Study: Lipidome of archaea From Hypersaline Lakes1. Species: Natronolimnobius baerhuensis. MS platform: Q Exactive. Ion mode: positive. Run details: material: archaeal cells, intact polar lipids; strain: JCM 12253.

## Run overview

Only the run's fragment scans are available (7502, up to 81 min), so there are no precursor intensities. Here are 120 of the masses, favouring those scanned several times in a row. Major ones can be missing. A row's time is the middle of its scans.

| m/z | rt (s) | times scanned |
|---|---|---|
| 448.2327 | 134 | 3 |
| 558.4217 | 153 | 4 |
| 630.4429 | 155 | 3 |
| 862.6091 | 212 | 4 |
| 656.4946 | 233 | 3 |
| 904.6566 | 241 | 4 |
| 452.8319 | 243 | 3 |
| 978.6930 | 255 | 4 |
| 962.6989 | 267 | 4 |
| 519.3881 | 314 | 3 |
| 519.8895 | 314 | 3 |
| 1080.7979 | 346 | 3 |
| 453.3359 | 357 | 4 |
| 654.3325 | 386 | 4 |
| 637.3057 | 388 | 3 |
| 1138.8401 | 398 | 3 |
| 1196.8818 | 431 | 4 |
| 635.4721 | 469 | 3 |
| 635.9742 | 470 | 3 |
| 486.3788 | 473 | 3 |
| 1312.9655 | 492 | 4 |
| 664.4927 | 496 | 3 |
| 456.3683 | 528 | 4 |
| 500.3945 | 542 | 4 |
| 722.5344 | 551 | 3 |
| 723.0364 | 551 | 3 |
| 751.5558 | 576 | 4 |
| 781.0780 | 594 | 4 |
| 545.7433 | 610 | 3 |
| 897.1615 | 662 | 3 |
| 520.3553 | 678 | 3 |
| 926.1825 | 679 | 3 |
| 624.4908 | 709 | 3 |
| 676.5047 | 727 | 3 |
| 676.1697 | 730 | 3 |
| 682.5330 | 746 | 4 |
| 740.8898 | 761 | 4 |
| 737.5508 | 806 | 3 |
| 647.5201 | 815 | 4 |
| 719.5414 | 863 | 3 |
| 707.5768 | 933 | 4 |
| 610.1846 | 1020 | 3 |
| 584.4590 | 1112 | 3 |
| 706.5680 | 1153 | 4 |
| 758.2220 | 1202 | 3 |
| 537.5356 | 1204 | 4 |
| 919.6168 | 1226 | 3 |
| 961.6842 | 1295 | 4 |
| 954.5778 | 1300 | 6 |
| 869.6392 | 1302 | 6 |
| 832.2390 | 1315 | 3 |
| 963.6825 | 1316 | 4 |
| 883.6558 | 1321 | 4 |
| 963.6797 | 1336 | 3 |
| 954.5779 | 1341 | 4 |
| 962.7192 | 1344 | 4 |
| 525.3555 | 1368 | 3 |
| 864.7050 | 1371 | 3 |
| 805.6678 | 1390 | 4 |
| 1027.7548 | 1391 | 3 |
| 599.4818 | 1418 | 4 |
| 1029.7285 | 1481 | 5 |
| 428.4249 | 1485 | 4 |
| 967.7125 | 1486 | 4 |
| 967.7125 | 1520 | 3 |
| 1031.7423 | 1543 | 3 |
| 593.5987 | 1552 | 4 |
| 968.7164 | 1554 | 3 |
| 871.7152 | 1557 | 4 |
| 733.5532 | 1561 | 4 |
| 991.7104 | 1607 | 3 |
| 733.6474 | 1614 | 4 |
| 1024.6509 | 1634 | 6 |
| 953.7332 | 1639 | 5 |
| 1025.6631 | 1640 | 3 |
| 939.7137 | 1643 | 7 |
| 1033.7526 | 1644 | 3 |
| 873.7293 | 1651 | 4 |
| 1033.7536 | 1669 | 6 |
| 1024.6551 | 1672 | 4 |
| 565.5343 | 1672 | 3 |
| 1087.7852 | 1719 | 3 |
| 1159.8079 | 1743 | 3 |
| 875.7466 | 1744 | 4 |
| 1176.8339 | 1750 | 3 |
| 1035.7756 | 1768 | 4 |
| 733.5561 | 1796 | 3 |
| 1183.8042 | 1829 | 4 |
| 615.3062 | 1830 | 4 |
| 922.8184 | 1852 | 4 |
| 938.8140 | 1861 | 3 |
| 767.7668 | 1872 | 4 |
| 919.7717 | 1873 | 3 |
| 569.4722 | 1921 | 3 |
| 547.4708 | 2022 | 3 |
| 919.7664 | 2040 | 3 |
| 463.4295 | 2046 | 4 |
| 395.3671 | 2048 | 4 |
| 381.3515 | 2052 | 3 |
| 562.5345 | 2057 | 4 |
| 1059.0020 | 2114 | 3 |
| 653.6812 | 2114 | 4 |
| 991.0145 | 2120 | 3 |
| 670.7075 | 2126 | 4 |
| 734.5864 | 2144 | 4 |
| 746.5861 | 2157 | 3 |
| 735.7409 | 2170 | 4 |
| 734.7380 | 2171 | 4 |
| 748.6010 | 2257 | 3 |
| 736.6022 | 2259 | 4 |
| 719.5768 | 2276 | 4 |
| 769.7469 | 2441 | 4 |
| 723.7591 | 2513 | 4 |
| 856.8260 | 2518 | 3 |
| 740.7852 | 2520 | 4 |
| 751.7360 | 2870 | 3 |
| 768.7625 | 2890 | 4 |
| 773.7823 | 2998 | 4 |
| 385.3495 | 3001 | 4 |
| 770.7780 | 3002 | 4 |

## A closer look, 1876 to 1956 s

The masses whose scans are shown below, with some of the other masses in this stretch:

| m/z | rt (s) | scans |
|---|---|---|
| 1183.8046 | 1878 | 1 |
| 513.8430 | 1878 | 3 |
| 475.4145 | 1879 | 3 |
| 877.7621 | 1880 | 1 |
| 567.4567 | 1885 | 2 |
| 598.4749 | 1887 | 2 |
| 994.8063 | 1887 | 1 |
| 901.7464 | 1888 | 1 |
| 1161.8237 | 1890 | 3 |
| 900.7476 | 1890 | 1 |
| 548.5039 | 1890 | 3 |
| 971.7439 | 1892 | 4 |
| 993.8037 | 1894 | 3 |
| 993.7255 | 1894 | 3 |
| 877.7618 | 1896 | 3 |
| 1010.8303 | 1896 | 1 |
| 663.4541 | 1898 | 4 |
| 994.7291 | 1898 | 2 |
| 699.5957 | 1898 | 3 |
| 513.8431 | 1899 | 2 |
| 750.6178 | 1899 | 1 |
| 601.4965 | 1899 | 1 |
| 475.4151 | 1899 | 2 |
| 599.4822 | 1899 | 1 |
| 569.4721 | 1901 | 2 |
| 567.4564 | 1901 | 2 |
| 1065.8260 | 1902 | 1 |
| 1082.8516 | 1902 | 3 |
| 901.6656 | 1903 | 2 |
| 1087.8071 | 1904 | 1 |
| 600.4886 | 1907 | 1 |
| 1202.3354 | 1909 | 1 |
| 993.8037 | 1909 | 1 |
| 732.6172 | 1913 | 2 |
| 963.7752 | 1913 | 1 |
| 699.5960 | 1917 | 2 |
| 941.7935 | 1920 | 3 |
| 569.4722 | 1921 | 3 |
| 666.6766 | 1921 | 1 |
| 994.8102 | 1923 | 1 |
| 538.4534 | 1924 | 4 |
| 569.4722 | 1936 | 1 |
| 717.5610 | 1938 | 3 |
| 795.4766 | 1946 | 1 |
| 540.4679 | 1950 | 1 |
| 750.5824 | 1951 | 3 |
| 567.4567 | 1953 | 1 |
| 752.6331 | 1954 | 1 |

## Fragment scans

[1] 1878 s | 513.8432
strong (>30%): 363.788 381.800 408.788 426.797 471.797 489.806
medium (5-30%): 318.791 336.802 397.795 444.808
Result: Reads as inorganic or metal-containing ion. (p = 0.80)

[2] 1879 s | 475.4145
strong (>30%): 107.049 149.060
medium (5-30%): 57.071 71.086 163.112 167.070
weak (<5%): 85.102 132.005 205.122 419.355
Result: Likely octadecyl 3-(3-tert-butyl-4-hydroxyphenyl)propanoate, CCCCCCCCCCCCCCCCCCOC(=O)CCc1ccc(O)c(C(C)(C)C)c1 or a close isomer (C31H54O3, [M+H]+). (p = 0.71). Class: Fatty Acyls.
Fragment ions: 57.071 = C4H9+; 71.086 = C5H11+; 107.049 = C7H7O+; 149.060 = C9H9O2+; 163.112 = C11H15O+; 167.070 = C9H11O3+; 205.122 = C13H17O2+

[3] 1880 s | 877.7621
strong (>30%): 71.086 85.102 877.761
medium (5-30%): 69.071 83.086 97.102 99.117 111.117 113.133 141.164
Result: Small ions: 113.133 C8H17+, 111.117 C8H15+, 99.117 C7H15+, 97.102 C7H13+, 85.102 C6H13+, 83.086 C6H11+, 71.086 C5H11+, 69.071 C5H9+. No formula scored well. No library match.

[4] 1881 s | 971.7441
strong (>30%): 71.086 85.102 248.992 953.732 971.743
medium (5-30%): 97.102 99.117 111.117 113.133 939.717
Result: Small ions: 113.133 C8H17+, 111.117 C8H15+, 99.117 C7H15+, 97.102 C7H13+, 85.102 C6H13+, 71.086 C5H11+. No formula scored well. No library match.

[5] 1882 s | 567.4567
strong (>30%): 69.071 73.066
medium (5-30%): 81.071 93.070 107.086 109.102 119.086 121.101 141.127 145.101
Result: Best ion formula, uncertain: C41H59O+. (p = 0.57).
Fragment ions: 69.071 = C5H9+; 73.066 = C4H9O+; 81.071 = C6H9+; 93.070 = C7H9+; 107.086 = C8H11+; 109.102 = C8H13+; 119.086 = C9H11+; 121.101 = C9H13+; 141.127 = C9H17O+; 145.101 = C11H13+
Ranked candidates for C41H58O [M+H]+: COC(C)(C)CCCC(C)=CC=CC(C)=CC=CC(C)=CC=CC=C(C)C=CC=C(C)C=CC=C(C)C=CC=C(C)C 0.17; not listed 0.83

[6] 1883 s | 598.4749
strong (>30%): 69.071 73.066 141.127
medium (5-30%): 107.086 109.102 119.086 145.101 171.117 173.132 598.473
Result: Small ions: 171.117 C13H15+, 119.086 C9H11+, 109.102 C8H13+, 107.086 C8H11+, 73.066 C4H9O+, 69.071 C5H9+. No formula scored well. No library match.

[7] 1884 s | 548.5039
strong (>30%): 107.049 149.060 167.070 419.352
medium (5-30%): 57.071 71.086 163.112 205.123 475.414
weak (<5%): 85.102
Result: Likely Irganox 1076, CCCCCCCCCCCCCCCCCCOC(=O)CCc1cc(C(C)(C)C)c(O)c(C(C)(C)C)c1 or a close isomer (C35H62O3, [M+NH4]+). (p = 0.81).
Fragment ions: 57.071 = C4H9+; 71.086 = C5H11+; 107.049 = C7H7O+; 149.060 = C9H9O2+; 163.112 = C11H15O+; 167.070 = C9H11O3+; 205.123 = C13H17O2+

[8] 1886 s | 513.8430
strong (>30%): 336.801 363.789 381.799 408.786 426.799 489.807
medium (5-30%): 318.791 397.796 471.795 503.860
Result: Reads as inorganic or metal-containing ion. (p = 0.80)

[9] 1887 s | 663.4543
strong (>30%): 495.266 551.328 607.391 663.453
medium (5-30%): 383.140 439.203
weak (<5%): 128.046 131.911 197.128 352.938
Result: [M+H]+ of C42H63O4P, probably Tris(2,4-di-tert-butylphenyl)phosphate, CC(C)(C)c1ccc(OP(=O)(Oc2ccc(C(C)(C)C)cc2C(C)(C)C)Oc2ccc(C(C)(C)C)cc2C(C)(C)C)c(C(C)(C)C)c1.

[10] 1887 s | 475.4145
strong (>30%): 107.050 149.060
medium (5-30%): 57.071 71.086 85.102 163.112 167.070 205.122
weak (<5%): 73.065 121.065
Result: Likely octadecyl 3-(3-tert-butyl-4-hydroxyphenyl)propanoate, CCCCCCCCCCCCCCCCCCOC(=O)CCc1ccc(O)c(C(C)(C)C)c1 or a close isomer (C31H54O3, [M+H]+). (p = 0.71).
Fragment ions: 57.071 = C4H9+; 71.086 = C5H11+; 85.102 = C6H13+; 107.050 = C7H7O+; 149.060 = C9H9O2+; 163.112 = C11H15O+; 167.070 = C9H11O3+

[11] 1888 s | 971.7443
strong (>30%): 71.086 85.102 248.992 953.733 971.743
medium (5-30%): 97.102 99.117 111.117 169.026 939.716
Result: Small ions: 111.117 C8H15+, 99.117 C7H15+, 97.102 C7H13+, 85.102 C6H13+, 71.086 C5H11+. No formula scored well. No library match.

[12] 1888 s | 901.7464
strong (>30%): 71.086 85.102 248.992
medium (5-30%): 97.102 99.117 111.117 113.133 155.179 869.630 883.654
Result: Small ions: 113.133 C8H17+, 111.117 C8H15+, 99.117 C7H15+, 97.102 C7H13+, 85.102 C6H13+, 71.086 C5H11+. No formula scored well. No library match.

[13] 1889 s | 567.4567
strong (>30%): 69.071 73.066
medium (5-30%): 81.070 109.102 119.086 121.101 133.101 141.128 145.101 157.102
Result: Best ion formula, uncertain: C41H59O+. (p = 0.57).
Fragment ions: 69.071 = C5H9+; 73.066 = C4H9O+; 81.070 = C6H9+; 109.102 = C8H13+; 119.086 = C9H11+; 121.101 = C9H13+; 133.101 = C10H13+; 141.128 = C9H17O+; 145.101 = C11H13+; 157.102 = C12H13+
Ranked candidates for C41H58O [M+H]+: COC(C)(C)CCCC(C)=CC=CC(C)=CC=CC(C)=CC=CC=C(C)C=CC=C(C)C=CC=C(C)C=CC=C(C)C 0.17; not listed 0.83

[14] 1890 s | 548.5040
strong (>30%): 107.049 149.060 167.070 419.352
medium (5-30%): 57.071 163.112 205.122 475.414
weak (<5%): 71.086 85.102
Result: Likely Irganox 1076, CCCCCCCCCCCCCCCCCCOC(=O)CCc1cc(C(C)(C)C)c(O)c(C(C)(C)C)c1 or a close isomer (C35H62O3, [M+NH4]+). (p = 0.73). Class: Fatty Acyls.
Fragment ions: 57.071 = C4H9+; 71.086 = C5H11+; 107.049 = C7H7O+; 149.060 = C9H9O2+; 163.112 = C11H15O+; 167.070 = C9H11O3+; 205.122 = C13H17O2+

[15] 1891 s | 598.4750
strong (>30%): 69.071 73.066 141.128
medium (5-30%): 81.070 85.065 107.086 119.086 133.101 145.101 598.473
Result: Small ions: 141.128 C9H17O+, 133.101 C10H13+, 119.086 C9H11+, 107.086 C8H11+, 85.065 C5H9O+, 81.070 C6H9+, 73.066 C4H9O+, 69.071 C5H9+. No formula scored well. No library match.

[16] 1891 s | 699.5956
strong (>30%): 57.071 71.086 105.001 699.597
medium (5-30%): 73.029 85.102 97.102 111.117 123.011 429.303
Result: Likely formula C42H82O5S ([M+H]+, ion C42H83O5S+). (p = 0.86).
Fragment ions: 57.071 = C4H9+; 71.086 = C5H11+; 73.029 = C3H5O2+; 85.102 = C6H13+; 97.102 = C7H13+; 105.001 = C3H5O2S+; 111.117 = C8H15+; 123.011 = C3H7O3S+; 699.597 = C42H83O5S+ (precursor)

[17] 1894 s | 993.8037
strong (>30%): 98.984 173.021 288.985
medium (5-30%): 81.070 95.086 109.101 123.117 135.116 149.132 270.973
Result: Small ions: 109.101 C8H13+, 95.086 C7H11+, 81.070 C6H9+. No formula scored well. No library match.

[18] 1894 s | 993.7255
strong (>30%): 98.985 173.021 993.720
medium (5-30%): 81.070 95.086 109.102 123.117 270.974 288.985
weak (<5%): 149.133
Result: Small ions: 149.133 C11H17+, 123.117 C9H15+, 109.102 C8H13+, 95.086 C7H11+, 81.070 C6H9+. No formula scored well. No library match.

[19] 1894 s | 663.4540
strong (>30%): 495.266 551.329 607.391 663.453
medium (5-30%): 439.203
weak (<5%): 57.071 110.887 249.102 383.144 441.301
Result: [M+H]+ of C42H63O4P, probably Tris(2,4-di-tert-butylphenyl)phosphate, CC(C)(C)c1ccc(OP(=O)(Oc2ccc(C(C)(C)C)cc2C(C)(C)C)Oc2ccc(C(C)(C)C)cc2C(C)(C)C)c(C(C)(C)C)c1.

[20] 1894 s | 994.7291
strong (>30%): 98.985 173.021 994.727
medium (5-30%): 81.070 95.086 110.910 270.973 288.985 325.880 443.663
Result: Small ions: 95.086 C7H11+, 81.070 C6H9+. No formula scored well. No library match.

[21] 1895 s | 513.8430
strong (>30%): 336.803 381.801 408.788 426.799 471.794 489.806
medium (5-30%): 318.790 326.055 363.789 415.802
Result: Reads as inorganic or metal-containing ion. (p = 0.80)

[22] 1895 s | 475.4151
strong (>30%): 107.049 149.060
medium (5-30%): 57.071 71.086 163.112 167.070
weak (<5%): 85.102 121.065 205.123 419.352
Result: Likely octadecyl 3-(3-tert-butyl-4-hydroxyphenyl)propanoate, CCCCCCCCCCCCCCCCCCOC(=O)CCc1ccc(O)c(C(C)(C)C)c1 or a close isomer (C31H54O3, [M+H]+). (p = 0.71). Class: Fatty Acyls.
Fragment ions: 57.071 = C4H9+; 71.086 = C5H11+; 85.102 = C6H13+; 107.049 = C7H7O+; 149.060 = C9H9O2+; 163.112 = C11H15O+; 167.070 = C9H11O3+

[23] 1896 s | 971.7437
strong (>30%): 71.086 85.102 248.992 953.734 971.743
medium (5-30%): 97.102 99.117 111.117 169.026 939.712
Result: Small ions: 111.117 C8H15+, 99.117 C7H15+, 97.102 C7H13+, 85.102 C6H13+, 71.086 C5H11+. No formula scored well. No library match.

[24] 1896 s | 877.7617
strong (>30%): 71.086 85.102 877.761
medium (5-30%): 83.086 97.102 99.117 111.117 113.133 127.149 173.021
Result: Small ions: 127.149 C9H19+, 113.133 C8H17+, 111.117 C8H15+, 99.117 C7H15+, 97.102 C7H13+, 85.102 C6H13+, 83.086 C6H11+, 71.086 C5H11+. No formula scored well. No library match.

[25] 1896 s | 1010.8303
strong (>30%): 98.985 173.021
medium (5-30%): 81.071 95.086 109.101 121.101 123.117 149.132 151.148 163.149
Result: Small ions: 163.149 C12H19+, 121.101 C9H13+, 109.101 C8H13+, 95.086 C7H11+, 81.071 C6H9+. No formula scored well. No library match.

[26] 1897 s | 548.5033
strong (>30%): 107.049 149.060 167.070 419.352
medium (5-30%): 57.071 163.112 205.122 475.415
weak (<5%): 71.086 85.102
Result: Likely Irganox 1076, CCCCCCCCCCCCCCCCCCOC(=O)CCc1cc(C(C)(C)C)c(O)c(C(C)(C)C)c1 or a close isomer (C35H62O3, [M+NH4]+). (p = 0.73). Class: Fatty Acyls.
Fragment ions: 57.071 = C4H9+; 71.086 = C5H11+; 107.049 = C7H7O+; 149.060 = C9H9O2+; 163.112 = C11H15O+; 167.070 = C9H11O3+; 205.122 = C13H17O2+

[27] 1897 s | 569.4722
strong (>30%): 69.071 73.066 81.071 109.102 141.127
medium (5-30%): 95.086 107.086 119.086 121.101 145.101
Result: Likely formula C41H60O ([M+H]+, ion C41H61O+). (p = 0.82).
Fragment ions: 69.071 = C5H9+; 73.066 = C4H9O+; 81.071 = C6H9+; 95.086 = C7H11+; 107.086 = C8H11+; 109.102 = C8H13+; 119.086 = C9H11+; 121.101 = C9H13+; 141.127 = C9H17O+; 145.101 = C11H13+

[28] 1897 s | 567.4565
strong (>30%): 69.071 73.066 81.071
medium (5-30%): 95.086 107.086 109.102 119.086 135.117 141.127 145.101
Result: Best ion formula, uncertain: C41H59O+. (p = 0.57).
Fragment ions: 69.071 = C5H9+; 73.066 = C4H9O+; 81.071 = C6H9+; 95.086 = C7H11+; 107.086 = C8H11+; 109.102 = C8H13+; 119.086 = C9H11+; 135.117 = C10H15+; 141.127 = C9H17O+
Ranked candidates for C41H58O [M+H]+: COC(C)(C)CCCC(C)=CC=CC(C)=CC=CC(C)=CC=CC=C(C)C=CC=C(C)C=CC=C(C)C=CC=C(C)C 0.17; not listed 0.83

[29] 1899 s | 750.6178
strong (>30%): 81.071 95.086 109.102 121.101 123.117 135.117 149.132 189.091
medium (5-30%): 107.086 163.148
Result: Likely formula C52H76O2 ([M+NH4]+, ion C52H80NO2+). (p = 0.76). Class: Prenol lipids.
Fragment ions: 81.071 = C6H9+; 95.086 = C7H11+; 107.086 = C8H11+; 109.102 = C8H13+; 121.101 = C9H13+; 123.117 = C9H15+; 135.117 = C10H15+; 149.132 = C11H17+; 163.148 = C12H19+; 189.091 = C12H13O2+
Ranked candidates for C52H76O2 [M+NH4]+: Methylmenaquinone MMK-8(VIII-H2), CC(=CCCC(C)=CCCC(C)=CCCC(C)=CCC1=C(C)C(=O)c2c(C)cccc2C1=O)CCC=C(C)CCC=C(C)CCC=C(C)CCCC(C)C 0.11; not listed 0.89

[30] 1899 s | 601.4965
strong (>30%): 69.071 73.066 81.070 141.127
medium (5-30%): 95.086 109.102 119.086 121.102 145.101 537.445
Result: Small ions: 121.102 C9H13+, 119.086 C9H11+, 109.102 C8H13+, 95.086 C7H11+, 81.070 C6H9+, 73.066 C4H9O+, 69.071 C5H9+. No formula scored well. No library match.

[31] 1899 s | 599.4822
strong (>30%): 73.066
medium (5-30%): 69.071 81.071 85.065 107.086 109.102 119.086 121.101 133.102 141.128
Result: Best ion formula, uncertain: C42H63O2+. (p = 0.54).
Fragment ions: 69.071 = C5H9+; 73.066 = C4H9O+; 81.071 = C6H9+; 85.065 = C5H9O+; 107.086 = C8H11+; 109.102 = C8H13+; 119.086 = C9H11+; 121.101 = C9H13+; 133.102 = C10H13+; 141.128 = C9H17O+
Ranked candidates for C42H62O2 [M+H]+: 3,4-Dihydrospirilloxanthin, COC(C)(C)CC=CC(C)=CC=CC(C)=CC=CC(C)=CC=CC=C(C)C=CC=C(C)C=CC=C(C)CCCC(C)(C)OC 0.06; COC(C)(C)C1CCC(C)(OC)C1C=CC(C)=CC=CC(C)=CC=CC=C(C)C=CC=C(C)C=CC=C(C)CCC=C(C)C 0.05; not listed 0.89

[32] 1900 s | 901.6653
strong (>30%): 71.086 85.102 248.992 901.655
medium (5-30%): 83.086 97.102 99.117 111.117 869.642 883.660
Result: Tentatively PGP-Me, COP(=O)(O)OCC(O)COP(=O)(O)OCC(COCCC(C)CCCC(C)CCCC(C)CCCC(C)C)OCCC(C)CCCC(C)CCCC(C)CCCC(C)C or a related isomer (C47H98O11P2, [M+H]+). (p = 0.53).
Fragment ions: 71.086 = C5H11+; 83.086 = C6H11+; 85.102 = C6H13+; 97.102 = C7H13+; 99.117 = C7H15+; 111.117 = C8H15+; 869.642 = C46H95O10P2+; 883.660 = C47H97O10P2+

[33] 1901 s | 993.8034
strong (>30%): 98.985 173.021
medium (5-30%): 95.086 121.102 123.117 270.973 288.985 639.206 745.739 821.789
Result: Small ions: 123.117 C9H15+, 121.102 C9H13+, 95.086 C7H11+. No formula scored well. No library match.

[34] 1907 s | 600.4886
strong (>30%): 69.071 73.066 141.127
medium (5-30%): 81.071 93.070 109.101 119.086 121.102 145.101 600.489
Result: Small ions: 145.101 C11H13+, 121.102 C9H13+, 119.086 C9H11+, 109.101 C8H13+, 93.070 C7H9+, 81.071 C6H9+, 73.066 C4H9O+, 69.071 C5H9+. No formula scored well. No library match.

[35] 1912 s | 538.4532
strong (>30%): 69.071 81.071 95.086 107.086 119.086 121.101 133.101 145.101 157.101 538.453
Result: The ion is best explained as C40H58+.
Fragment ions: 69.071 = C5H9+; 81.071 = C6H9+; 95.086 = C7H11+; 107.086 = C8H11+; 119.086 = C9H11+; 121.101 = C9H13+; 133.101 = C10H13+; 145.101 = C11H13+; 157.101 = C12H13+; 538.453 = C40H58+ (precursor)

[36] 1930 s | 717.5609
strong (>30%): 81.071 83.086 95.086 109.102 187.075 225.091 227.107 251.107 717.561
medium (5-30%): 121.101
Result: Ion formula C51H73O2+; adduct and structure open. (p = 0.95).
Fragment ions: 81.071 = C6H9+; 83.086 = C6H11+; 95.086 = C7H11+; 109.102 = C8H13+; 121.101 = C9H13+; 187.075 = C12H11O2+; 225.091 = C15H13O2+; 227.107 = C15H15O2+; 717.561 = C51H73O2+ (precursor)

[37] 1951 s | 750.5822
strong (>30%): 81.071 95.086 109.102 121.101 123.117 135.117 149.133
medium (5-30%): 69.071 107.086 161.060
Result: Likely formula C51H72O3 ([M+NH4]+, ion C51H76NO3+). (p = 0.93).
Fragment ions: 69.071 = C5H9+; 81.071 = C6H9+; 95.086 = C7H11+; 107.086 = C8H11+; 109.102 = C8H13+; 121.101 = C9H13+; 123.117 = C9H15+; 135.117 = C10H15+; 149.133 = C11H17+; 161.060 = C10H9O2+

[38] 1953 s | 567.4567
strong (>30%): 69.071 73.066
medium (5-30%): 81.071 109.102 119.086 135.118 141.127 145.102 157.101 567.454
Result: Best ion formula, uncertain: C41H59O+. (p = 0.57).
Fragment ions: 69.071 = C5H9+; 73.066 = C4H9O+; 81.071 = C6H9+; 109.102 = C8H13+; 119.086 = C9H11+; 135.118 = C10H15+; 141.127 = C9H17O+; 145.102 = C11H13+; 157.101 = C12H13+; 567.454 = C41H59O+ (precursor)
Ranked candidates for C41H58O [M+H]+: COC(C)(C)CCCC(C)=CC=CC(C)=CC=CC(C)=CC=CC=C(C)C=CC=C(C)C=CC=C(C)C=CC=C(C)C 0.16; not listed 0.84

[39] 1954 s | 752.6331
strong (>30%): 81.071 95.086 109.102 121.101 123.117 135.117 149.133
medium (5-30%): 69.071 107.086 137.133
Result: Small ions: 149.133 C11H17+, 137.133 C10H17+, 123.117 C9H15+, 121.101 C9H13+, 109.102 C8H13+, 107.086 C8H11+, 95.086 C7H11+, 81.071 C6H9+. Ranked ion formulas (unconfirmed): C52H82NO2+, score 0.14. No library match.

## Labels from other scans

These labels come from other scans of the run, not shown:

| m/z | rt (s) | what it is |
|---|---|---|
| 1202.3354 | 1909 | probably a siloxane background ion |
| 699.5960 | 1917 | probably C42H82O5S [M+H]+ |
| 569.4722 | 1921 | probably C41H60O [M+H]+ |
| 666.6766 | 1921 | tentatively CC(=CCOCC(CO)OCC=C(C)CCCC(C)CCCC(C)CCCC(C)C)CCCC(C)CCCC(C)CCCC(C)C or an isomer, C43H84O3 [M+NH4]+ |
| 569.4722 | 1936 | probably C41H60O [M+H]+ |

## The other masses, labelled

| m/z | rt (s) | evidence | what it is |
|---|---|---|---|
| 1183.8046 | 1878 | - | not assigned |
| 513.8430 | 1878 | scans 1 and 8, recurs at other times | probably an inorganic or metal-containing ion (perhaps background, or a peak's tail) |
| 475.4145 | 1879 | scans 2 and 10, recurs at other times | likely octadecyl 3-(3-tert-butyl-4-hydroxyphenyl)propanoate or an isomer, C31H54O3 [M+H]+, usually a lab contaminant (perhaps background, or a peak's tail) |
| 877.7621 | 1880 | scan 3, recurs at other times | not assigned (perhaps background, or a peak's tail) |
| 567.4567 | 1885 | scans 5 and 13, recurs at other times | tentatively C41H59O+ (perhaps background, or a peak's tail) |
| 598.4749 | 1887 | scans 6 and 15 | not assigned |
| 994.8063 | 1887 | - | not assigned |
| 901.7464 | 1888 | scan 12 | not assigned |
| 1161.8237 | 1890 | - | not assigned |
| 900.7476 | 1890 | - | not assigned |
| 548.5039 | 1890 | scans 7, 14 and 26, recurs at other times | likely Irganox 1076 or an isomer, C35H62O3 [M+NH4]+, usually a lab contaminant (perhaps background, or a peak's tail) |
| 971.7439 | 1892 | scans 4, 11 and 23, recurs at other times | not assigned (perhaps background, or a peak's tail) |
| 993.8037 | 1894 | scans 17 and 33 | not assigned |
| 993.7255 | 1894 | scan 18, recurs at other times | not assigned (perhaps background, or a peak's tail) |
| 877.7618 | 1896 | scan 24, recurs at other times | not assigned (perhaps background, or a peak's tail) |
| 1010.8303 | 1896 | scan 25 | not assigned |
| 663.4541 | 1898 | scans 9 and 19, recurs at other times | likely Tris(2,4-di-tert-butylphenyl)phosphate, C42H63O4P [M+H]+, usually a lab contaminant (perhaps background, or a peak's tail) |
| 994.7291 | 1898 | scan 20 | not assigned |
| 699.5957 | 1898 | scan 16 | probably C42H82O5S [M+H]+ |
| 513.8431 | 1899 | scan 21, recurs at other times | probably an inorganic or metal-containing ion (perhaps background, or a peak's tail) |
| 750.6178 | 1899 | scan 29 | probably C52H76O2 [M+NH4]+ |
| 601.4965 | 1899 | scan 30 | not assigned |
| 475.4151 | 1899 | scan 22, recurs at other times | likely octadecyl 3-(3-tert-butyl-4-hydroxyphenyl)propanoate or an isomer, C31H54O3 [M+H]+, usually a lab contaminant (perhaps background, or a peak's tail) |
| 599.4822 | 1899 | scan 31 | tentatively C42H63O2+ |
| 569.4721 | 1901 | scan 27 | probably C41H60O [M+H]+ |
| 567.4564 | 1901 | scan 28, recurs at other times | tentatively C41H59O+ (perhaps background, or a peak's tail) |
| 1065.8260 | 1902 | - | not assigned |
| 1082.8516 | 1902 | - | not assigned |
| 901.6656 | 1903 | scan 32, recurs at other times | tentatively PGP-Me or an isomer, C47H98O11P2 [M+H]+ (perhaps background, or a peak's tail) |
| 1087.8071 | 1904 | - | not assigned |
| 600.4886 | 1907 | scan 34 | not assigned |
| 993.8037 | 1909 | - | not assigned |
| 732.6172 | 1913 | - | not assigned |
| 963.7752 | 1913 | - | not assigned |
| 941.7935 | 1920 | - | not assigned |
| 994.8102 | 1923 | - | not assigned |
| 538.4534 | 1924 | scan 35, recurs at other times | C40H58+ (perhaps background, or a peak's tail) |
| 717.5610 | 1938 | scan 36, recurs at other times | C51H73O2+ (perhaps background, or a peak's tail) |
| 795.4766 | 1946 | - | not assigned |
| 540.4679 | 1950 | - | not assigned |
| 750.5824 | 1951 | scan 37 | probably C51H72O3 [M+NH4]+ |
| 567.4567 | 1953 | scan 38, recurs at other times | tentatively C41H59O+ (perhaps background, or a peak's tail) |
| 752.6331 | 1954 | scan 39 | not assigned |